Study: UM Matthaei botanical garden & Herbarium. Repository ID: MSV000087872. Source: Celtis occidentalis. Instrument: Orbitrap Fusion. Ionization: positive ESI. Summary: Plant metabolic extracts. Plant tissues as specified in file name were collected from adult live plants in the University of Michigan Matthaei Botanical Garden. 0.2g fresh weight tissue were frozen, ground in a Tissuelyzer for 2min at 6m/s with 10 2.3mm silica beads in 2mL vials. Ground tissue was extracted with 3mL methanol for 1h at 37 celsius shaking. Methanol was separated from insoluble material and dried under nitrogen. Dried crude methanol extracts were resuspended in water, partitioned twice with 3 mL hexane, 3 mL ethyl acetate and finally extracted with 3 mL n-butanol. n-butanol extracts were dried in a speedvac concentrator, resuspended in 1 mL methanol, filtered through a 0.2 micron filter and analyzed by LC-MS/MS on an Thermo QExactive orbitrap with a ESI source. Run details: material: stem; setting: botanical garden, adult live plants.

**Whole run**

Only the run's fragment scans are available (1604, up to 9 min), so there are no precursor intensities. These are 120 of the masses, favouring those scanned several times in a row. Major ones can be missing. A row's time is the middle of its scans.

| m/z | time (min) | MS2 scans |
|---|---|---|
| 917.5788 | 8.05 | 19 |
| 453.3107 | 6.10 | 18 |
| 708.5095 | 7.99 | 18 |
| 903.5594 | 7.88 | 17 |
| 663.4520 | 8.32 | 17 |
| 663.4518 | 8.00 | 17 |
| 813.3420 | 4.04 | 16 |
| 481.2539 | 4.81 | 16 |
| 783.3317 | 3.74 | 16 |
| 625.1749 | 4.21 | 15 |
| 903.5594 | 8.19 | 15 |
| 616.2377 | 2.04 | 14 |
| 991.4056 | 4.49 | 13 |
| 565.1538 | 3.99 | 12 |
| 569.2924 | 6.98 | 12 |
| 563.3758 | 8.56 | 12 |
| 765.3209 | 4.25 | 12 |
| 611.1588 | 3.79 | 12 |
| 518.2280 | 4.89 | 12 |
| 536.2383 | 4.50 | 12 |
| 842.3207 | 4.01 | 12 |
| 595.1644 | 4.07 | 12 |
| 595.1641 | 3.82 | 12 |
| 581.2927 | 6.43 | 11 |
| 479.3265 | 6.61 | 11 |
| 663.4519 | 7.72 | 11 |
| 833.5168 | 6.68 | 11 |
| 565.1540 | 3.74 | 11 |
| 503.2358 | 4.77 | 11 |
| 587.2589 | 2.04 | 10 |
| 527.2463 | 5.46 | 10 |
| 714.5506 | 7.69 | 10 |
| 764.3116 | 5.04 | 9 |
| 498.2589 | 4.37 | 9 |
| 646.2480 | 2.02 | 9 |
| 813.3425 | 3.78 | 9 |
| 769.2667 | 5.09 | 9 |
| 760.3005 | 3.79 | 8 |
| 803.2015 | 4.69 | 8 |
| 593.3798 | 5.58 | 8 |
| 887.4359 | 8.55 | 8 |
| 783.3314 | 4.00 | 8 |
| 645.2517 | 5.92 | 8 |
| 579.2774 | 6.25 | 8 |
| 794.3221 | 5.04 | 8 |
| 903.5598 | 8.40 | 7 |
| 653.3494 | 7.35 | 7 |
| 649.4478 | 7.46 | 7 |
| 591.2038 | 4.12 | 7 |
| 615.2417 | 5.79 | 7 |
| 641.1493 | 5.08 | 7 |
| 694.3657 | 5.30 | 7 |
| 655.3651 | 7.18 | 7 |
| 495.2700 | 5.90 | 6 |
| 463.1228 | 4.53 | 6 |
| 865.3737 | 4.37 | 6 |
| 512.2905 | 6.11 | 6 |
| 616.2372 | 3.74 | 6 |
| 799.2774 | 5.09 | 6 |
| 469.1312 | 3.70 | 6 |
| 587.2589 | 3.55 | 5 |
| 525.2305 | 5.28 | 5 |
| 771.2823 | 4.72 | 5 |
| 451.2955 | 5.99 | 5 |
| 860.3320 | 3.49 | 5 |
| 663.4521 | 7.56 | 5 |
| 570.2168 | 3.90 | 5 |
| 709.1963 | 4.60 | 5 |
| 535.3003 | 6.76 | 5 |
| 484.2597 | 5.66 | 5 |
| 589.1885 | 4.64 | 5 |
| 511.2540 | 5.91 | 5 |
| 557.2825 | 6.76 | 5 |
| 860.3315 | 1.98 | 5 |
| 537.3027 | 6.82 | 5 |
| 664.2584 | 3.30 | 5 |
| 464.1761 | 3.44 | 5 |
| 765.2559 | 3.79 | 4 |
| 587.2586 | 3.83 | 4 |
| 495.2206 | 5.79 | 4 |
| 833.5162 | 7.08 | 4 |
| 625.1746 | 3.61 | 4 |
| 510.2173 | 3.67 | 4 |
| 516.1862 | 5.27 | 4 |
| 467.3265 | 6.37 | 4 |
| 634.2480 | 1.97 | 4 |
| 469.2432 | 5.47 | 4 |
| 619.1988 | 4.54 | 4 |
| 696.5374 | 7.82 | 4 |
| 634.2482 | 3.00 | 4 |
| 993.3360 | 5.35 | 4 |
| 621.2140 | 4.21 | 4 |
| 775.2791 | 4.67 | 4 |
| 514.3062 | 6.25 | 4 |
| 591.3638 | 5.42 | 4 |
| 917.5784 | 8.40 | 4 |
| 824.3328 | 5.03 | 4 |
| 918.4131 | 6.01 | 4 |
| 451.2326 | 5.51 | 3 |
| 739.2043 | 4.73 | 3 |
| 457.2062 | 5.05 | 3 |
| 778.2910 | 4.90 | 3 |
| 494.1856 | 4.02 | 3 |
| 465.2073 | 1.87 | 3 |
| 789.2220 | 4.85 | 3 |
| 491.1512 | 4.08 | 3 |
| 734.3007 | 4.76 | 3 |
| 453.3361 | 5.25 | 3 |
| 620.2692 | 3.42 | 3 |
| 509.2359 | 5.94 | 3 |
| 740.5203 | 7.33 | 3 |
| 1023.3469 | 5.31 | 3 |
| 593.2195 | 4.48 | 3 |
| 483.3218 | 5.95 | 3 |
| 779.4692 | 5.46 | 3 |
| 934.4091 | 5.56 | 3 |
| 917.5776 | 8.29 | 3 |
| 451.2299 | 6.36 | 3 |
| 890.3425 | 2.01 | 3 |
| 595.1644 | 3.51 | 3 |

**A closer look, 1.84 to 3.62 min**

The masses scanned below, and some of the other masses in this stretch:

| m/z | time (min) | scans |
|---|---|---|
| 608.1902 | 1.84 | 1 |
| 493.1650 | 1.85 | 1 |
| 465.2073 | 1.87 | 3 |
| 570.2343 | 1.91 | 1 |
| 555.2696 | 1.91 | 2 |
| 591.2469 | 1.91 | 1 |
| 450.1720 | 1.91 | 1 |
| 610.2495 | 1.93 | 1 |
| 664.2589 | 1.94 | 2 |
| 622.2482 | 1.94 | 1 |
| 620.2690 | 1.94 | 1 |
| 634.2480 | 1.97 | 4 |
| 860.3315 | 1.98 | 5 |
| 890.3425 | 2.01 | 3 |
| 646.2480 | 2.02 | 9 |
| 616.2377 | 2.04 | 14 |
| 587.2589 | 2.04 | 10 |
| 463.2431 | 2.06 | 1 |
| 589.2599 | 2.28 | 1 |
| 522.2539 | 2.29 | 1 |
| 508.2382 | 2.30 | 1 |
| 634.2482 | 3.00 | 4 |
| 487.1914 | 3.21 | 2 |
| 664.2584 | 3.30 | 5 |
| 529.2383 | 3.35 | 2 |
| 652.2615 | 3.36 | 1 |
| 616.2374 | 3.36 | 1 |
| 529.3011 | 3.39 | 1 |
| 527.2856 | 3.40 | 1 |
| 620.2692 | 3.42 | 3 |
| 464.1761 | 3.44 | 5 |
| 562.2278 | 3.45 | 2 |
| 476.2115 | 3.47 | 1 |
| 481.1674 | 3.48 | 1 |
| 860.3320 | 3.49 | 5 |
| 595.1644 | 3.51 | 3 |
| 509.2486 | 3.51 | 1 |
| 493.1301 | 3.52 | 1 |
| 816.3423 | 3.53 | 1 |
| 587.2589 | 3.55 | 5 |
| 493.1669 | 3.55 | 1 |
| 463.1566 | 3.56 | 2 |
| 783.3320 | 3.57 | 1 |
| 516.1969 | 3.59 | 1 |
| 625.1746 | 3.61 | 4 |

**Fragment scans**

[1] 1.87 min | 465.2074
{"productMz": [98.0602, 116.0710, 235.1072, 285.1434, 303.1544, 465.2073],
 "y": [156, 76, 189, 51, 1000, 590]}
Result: Tentatively COC1=C(NC(CCC(N)=O)COC2OC(CO)C(O)C(O)C2O)CC(O)(CO)CC1=O or a related isomer (C19H32N2O11, [M+H]+).
Structure candidates for C19H32N2O11 [M+H]+, most likely first:
  COC1=C(NC(CCC(N)=O)COC2OC(CO)C(O)C(O)C2O)CC(O)(CO)CC1=O 38%
  COC1=C(NC(CCC(N)=O)COC2C(CO)OC(O)C(O)C2O)CC(O)(CO)CC1=O 18%
  COC1=C(NC(CO)CCC(N)=O)CC(CO)(OC2C(CO)OC(O)C(O)C2O)CC1=O 3%
  none of these 41%
Fragment ions:
  98.0602 = C5H8NO+
  116.0710 = C5H10NO2+
  235.1072 = C12H15N2O3+
  285.1434 = C13H21N2O5+
  303.1544 = C13H23N2O6+
  465.2073 = precursor

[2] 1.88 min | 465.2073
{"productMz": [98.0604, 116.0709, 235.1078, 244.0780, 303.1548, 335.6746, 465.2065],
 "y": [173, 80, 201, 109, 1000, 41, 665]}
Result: Tentatively COC1=C(NC(CCC(N)=O)COC2OC(CO)C(O)C(O)C2O)CC(O)(CO)CC1=O or a related isomer (C19H32N2O11, [M+H]+).
Structure candidates for C19H32N2O11 [M+H]+, most likely first:
  COC1=C(NC(CCC(N)=O)COC2OC(CO)C(O)C(O)C2O)CC(O)(CO)CC1=O 38%
  COC1=C(NC(CCC(N)=O)COC2C(CO)OC(O)C(O)C2O)CC(O)(CO)CC1=O 18%
  COC1=C(NC(CO)CCC(N)=O)CC(CO)(OC2C(CO)OC(O)C(O)C2O)CC1=O 3%
  none of these 41%
Fragment ions:
  98.0604 = C5H8NO+
  116.0709 = C5H10NO2+
  235.1078 = C12H15N2O3+
  303.1548 = C13H23N2O6+
  465.2065 = precursor

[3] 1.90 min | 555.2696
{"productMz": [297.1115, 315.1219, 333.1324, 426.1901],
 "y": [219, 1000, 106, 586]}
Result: Formula candidates: C30H39N2O8+ 0.33.

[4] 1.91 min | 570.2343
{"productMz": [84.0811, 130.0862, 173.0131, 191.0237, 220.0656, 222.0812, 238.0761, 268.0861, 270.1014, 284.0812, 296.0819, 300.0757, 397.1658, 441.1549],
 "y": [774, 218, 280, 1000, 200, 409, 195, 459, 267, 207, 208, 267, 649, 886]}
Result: Composition C30H36NO10+; not identified further. Another ion of the same compound would help confirm this.

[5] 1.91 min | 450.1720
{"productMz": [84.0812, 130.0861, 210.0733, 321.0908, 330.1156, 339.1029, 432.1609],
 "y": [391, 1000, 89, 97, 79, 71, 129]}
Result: Formula candidates: C17H28N3O11+ 0.67. Top candidate: [M+H]+ of C17H27N3O11. Assuming C17H28N3O11+: fragment formulas: 432.1609 C17H26N3O10+, 339.1029 C11H19N2O10+, 330.1156 C9H20N3O10+, 130.0861 C6H12NO2+, 84.0812 C5H10N+. Precursor loses H2O to 432.1609.

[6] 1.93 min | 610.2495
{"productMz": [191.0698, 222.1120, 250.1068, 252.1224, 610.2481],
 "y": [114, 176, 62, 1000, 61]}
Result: Tentative composition C29H40NO13+. Another ion of the same compound would help confirm this.
Fragment ions:
  191.0698 = C11H11O3+
  222.1120 = C12H16NO3+
  250.1068 = C13H16NO4+
  252.1224 = C13H18NO4+
  610.2481 = precursor

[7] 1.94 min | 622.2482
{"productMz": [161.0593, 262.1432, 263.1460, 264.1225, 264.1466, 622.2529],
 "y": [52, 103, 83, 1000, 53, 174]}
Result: Tentative composition C30H40NO13+.
Fragment ions:
  161.0593 = C10H9O2+
  262.1432 = C15H20NO3+
  264.1225 = C14H18NO4+
  622.2529 = precursor

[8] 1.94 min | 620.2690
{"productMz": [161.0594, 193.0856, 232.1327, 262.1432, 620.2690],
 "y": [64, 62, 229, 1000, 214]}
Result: Formula candidates: C31H42NO12+ 0.36.

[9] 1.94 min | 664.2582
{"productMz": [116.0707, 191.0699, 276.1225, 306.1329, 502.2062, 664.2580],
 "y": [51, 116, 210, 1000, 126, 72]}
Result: Tentative composition C32H42NO14+.
Fragment ions:
  116.0707 = C5H10NO2+
  191.0699 = C11H11O3+
  276.1225 = C15H18NO4+
  306.1329 = C16H20NO5+
  502.2062 = C26H32NO9+
  664.2580 = precursor

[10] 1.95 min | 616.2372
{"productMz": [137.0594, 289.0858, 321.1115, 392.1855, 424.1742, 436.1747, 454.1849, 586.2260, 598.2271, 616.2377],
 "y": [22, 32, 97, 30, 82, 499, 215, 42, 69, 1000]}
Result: Tentative composition C31H38NO12+.
Fragment ions:
  137.0594 = C8H9O2+
  289.0858 = C19H13O3+
  321.1115 = C20H17O4+
  392.1855 = C24H26NO4+
  424.1742 = C24H26NO6+
  436.1747 = C25H26NO6+
  454.1849 = C25H28NO7+
  586.2260 = C30H36NO11+ (loss of CH2O)
  598.2271 = C31H36NO11+ (loss of H2O)
  616.2377 = precursor

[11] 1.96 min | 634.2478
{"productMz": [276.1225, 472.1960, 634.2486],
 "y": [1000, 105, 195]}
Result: Tentative composition C31H40NO13+. A better scan would help confirm this.
Fragment ions:
  276.1225 = C15H18NO4+
  472.1960 = C25H30NO8+
  634.2486 = precursor

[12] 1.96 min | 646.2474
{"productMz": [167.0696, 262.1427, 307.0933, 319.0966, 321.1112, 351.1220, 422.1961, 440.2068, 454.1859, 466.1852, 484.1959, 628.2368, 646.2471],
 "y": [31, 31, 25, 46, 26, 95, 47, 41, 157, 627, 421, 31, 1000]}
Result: Tentative composition C30H41NNaO13+.
Fragment ions:
  167.0696 = C9H11O3+
  307.0933 = C17H16NaO4+
  319.0966 = C20H15O4+
  466.1852 = C24H29NNaO7+
  484.1959 = C24H31NNaO8+
  628.2368 = C30H39NNaO12+ (loss of H2O)
  646.2471 = precursor

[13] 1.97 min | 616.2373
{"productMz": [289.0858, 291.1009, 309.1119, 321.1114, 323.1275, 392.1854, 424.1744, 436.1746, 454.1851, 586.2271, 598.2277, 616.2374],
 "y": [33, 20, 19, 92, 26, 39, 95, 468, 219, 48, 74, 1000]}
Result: Tentative composition C31H38NO12+.
Fragment ions:
  289.0858 = C19H13O3+
  291.1009 = C19H15O3+
  309.1119 = C19H17O4+
  321.1114 = C20H17O4+
  323.1275 = C20H19O4+
  392.1854 = C24H26NO4+
  424.1744 = C24H26NO6+
  436.1746 = C25H26NO6+
  454.1851 = C25H28NO7+
  586.2271 = C30H36NO11+ (loss of CH2O)
  598.2277 = C31H36NO11+ (loss of H2O)
  616.2374 = precursor

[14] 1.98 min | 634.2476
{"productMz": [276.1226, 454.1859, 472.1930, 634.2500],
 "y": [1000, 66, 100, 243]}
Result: Tentative composition C31H40NO13+. A better scan would help confirm this.
Fragment ions:
  276.1226 = C15H18NO4+
  454.1859 = C25H28NO7+
  472.1930 = C22H32O11+•
  634.2500 = precursor

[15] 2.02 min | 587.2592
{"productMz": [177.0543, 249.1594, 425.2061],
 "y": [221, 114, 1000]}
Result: C30H39N2O10+; most likely C30H38N2O10 as [M+H]+. No structure assigned.
Fragment ions:
  177.0543 = C10H9O3+
  249.1594 = C14H21N2O2+
  425.2061 = C24H29N2O5+

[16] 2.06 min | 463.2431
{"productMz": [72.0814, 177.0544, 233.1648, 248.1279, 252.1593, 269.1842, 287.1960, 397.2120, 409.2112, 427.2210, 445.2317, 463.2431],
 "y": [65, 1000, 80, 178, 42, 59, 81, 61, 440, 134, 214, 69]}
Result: Tentative composition C24H35N2O7+.
Fragment ions:
  72.0814 = C4H10N+
  177.0544 = C10H9O3+
  233.1648 = C14H21N2O+
  248.1279 = C14H18NO3+
  252.1593 = C14H22NO3+
  287.1960 = C14H27N2O4+
  397.2120 = C23H29N2O4+
  409.2112 = C24H29N2O4+ (loss of 3 H2O)
  427.2210 = C24H31N2O5+ (loss of 2 H2O)
  445.2317 = C24H33N2O6+ (loss of H2O)
  463.2431 = precursor

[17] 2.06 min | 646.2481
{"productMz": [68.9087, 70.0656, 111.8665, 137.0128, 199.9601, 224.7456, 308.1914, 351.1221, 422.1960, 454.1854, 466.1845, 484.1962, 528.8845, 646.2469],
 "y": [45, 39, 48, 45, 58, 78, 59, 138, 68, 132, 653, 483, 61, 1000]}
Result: Precursor loses C6H10O5 to 484.1962, C6H12O6 to 466.1845. Small ions: 70.0656 C4H8N+.

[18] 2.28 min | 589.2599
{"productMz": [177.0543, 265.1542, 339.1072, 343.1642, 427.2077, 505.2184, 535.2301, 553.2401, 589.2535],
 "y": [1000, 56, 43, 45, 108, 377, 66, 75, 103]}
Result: Formula candidates: C26H41N2O13+ 0.14. Precursor loses C6H10O5 to 427.2077.

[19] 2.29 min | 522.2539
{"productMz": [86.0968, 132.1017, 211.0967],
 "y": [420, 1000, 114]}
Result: Tentative composition C23H40NO12+. A better scan would help confirm this.
Fragment ions:
  211.0967 = C11H15O4+

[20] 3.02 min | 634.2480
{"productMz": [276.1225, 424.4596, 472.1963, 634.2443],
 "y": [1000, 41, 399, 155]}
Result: Formula candidates: C31H40NO13+ 0.29. Precursor loses C6H10O5 to 472.1963.

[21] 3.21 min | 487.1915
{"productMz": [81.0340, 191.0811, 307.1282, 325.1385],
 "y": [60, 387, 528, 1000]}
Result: Composition C21H31N2O11+; not identified further.
Fragment ions:
  81.0340 = C5H5O+
  191.0811 = C10H11N2O2+
  307.1282 = C15H19N2O5+
  325.1385 = C15H21N2O6+

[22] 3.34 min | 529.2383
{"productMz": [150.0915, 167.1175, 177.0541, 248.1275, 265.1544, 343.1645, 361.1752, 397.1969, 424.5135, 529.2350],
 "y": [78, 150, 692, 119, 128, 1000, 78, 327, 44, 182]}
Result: Tentative composition C24H37N2O11+. Another ion of the same compound would help confirm this.
Fragment ions:
  150.0915 = C9H12NO+
  167.1175 = C9H15N2O+
  177.0541 = C10H9O3+
  248.1275 = C14H18NO3+
  265.1544 = C14H21N2O3+
  343.1645 = C16H25NO7+•
  361.1752 = C19H25N2O5+
  397.1969 = C19H29N2O7+
  529.2350 = precursor

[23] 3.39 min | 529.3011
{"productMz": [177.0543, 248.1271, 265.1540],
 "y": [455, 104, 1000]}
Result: Composition C28H41N4O6+; not identified further. Class: Cinnamic acids and derivatives.
Fragment ions:
  177.0543 = C10H9O3+
  265.1540 = C14H21N2O3+

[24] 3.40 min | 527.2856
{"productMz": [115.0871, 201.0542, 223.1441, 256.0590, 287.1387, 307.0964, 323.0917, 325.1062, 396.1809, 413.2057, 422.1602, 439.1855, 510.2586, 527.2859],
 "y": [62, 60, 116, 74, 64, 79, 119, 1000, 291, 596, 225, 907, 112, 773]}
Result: Formula candidates: C28H39N4O6+ 0.41. Precursor loses NH3 to 510.2586. Small ions: 115.0871 C5H11N2O+.

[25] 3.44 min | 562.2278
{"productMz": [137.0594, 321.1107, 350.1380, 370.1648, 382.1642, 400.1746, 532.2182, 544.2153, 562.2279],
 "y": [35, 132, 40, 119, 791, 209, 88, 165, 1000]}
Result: C28H36NO11+; most likely C28H35NO11 as [M+H]+. No structure assigned.
Fragment ions:
  137.0594 = C8H9O2+
  350.1380 = C21H20NO4+
  370.1648 = C21H24NO5+
  382.1642 = C22H24NO5+
  400.1746 = C22H26NO6+
  532.2182 = C27H34NO10+ (loss of CH2O)
  562.2279 = precursor

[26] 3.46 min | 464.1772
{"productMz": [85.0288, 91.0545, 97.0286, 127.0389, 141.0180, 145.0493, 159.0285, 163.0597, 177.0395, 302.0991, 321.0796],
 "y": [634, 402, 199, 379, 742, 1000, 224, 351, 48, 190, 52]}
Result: C19H30NO12+; most likely C19H26O12 as [M+NH4]+. No structure assigned.
Fragment ions:
  85.0288 = C4H5O2+
  91.0545 = C7H7+
  97.0286 = C5H5O2+
  127.0389 = C6H7O3+
  141.0180 = C6H5O4+
  145.0493 = C6H9O4+
  159.0285 = C6H7O5+
  163.0597 = C6H11O5+
  177.0395 = C6H9O6+
  302.0991 = C13H18O8+•

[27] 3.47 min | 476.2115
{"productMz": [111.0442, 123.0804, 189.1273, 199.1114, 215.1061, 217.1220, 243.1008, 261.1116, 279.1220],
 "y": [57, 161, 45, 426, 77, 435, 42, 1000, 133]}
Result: C21H34NO11+; most likely C21H30O11 as [M+NH4]+. No structure assigned. Class: Prenol lipids.
Structure candidates for C21H30O11 [M+NH4]+, most likely first:
  CC(C=CC1(O)C2(C)CC(OC3OC(CO)C(O)C(O)C3O)CC1(C)C(=O)O2)=CC(=O)O 15%
  CC(C=CC1(O)C2(C)CC(OCC3OC(O)C(O)C(O)C3O)CC1(C)C(=O)O2)=CC(=O)O 10%
  CC1C(OC2OC(CO)C(O)C(O)C2O)CCC2(C)C(O)c3ccoc3C(O)(C(=O)O)C12 6%
  none of these 69%
Fragment ions:
  111.0442 = C6H7O2+
  123.0804 = C8H11O+
  189.1273 = C13H17O+
  199.1114 = C14H15O+
  215.1061 = C14H15O2+
  217.1220 = C14H17O2+
  243.1008 = C15H15O3+
  261.1116 = C15H17O4+
  279.1220 = C15H19O5+

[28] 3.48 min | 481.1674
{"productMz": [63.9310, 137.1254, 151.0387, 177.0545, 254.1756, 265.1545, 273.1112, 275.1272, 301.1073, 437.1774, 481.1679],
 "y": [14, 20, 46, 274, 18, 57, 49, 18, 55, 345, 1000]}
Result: Comes out with scan 27, and the two masses fit one molecule, C21H30O11, as [M+NH4]+ there and [M+Na]+ here. That would make the ion C21H30NaO11+.
Fragment ions:
  151.0387 = C8H7O3+
  177.0545 = C10H9O3+
  275.1272 = C16H19O4+
  437.1774 = C20H30NaO9+ (loss of CO2)
  481.1679 = precursor

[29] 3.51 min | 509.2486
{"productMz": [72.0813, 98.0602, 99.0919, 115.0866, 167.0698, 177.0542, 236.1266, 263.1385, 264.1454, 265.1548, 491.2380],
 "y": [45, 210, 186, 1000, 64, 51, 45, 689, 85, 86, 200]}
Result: Formula candidates: C25H37N2O9+ 0.66. Assuming C25H37N2O9+: fragments: 491.2380 C25H35N2O8+, 265.1548 C14H21N2O3+, 264.1454 C11H22NO6+, 263.1385 C14H19N2O3+, 177.0542 C10H9O3+, 167.0698 C9H11O3+, 115.0866 C5H11N2O+, 99.0919 C5H11N2+, 98.0602 C5H8NO+, 72.0813 C4H10N+. Precursor loses H2O to 491.2380.

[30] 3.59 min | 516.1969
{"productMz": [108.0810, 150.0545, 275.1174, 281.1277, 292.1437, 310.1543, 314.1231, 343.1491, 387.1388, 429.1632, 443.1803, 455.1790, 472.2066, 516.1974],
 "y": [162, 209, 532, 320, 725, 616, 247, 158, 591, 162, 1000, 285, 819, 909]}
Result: Precursor loses CO2 to 472.2066. Small ions: 108.0810 C7H10N+.

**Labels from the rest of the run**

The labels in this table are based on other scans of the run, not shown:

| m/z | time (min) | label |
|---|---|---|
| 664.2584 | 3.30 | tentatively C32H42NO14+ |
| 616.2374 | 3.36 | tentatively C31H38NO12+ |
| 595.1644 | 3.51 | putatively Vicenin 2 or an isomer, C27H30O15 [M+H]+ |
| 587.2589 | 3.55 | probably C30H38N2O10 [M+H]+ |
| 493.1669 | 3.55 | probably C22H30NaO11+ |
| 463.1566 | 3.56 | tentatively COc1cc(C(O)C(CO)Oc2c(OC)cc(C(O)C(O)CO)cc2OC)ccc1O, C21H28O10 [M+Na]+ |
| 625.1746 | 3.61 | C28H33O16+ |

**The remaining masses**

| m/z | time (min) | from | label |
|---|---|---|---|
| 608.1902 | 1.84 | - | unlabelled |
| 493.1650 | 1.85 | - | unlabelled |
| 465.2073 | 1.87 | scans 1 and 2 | tentatively COC1=C(NC(CCC(N)=O)COC2OC(CO)C(O)C(O)C2O)CC(O)(CO)CC1=O or an isomer, C19H32N2O11 [M+H]+ |
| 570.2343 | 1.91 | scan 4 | probably C30H36NO10+ |
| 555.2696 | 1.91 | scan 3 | unlabelled |
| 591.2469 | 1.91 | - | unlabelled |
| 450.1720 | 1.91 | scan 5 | unlabelled |
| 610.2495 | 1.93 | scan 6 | tentatively C29H40NO13+ |
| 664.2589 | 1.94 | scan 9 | tentatively C32H42NO14+ |
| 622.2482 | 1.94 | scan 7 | tentatively C30H40NO13+ |
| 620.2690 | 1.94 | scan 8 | unlabelled |
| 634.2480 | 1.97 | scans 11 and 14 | tentatively C31H40NO13+ |
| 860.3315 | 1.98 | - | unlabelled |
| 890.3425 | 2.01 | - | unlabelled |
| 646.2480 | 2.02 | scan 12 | tentatively C30H41NNaO13+ |
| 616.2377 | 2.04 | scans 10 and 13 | tentatively C31H38NO12+ |
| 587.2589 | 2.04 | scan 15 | probably C30H38N2O10 [M+H]+ |
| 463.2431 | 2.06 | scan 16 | tentatively C24H35N2O7+ |
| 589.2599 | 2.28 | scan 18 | unlabelled |
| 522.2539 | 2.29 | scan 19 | tentatively C23H40NO12+ |
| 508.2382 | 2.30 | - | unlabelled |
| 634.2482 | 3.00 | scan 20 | unlabelled |
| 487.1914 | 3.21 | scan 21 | C21H31N2O11+ |
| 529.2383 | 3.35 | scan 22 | tentatively C24H37N2O11+ |
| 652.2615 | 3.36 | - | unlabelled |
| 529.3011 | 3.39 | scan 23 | C28H41N4O6+ |
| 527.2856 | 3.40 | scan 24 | unlabelled |
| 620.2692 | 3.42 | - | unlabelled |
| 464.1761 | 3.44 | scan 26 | probably C19H26O12 [M+NH4]+ |
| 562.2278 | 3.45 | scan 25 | probably C28H35NO11 [M+H]+ |
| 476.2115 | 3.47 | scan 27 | probably C21H30O11 [M+NH4]+ |
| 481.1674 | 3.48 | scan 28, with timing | probably [M+Na]+ of the molecule that gives 476.2115 (C21H30O11) |
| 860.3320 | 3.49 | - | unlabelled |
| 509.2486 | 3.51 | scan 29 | unlabelled |
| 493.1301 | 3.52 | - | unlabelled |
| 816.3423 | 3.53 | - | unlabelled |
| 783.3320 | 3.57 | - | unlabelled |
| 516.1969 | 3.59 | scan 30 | unlabelled |

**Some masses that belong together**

- At 3.47 min, 2 masses probably come from one molecule, C21H30O11: 476.2115 [M+NH4]+ and 481.1674 [M+Na]+.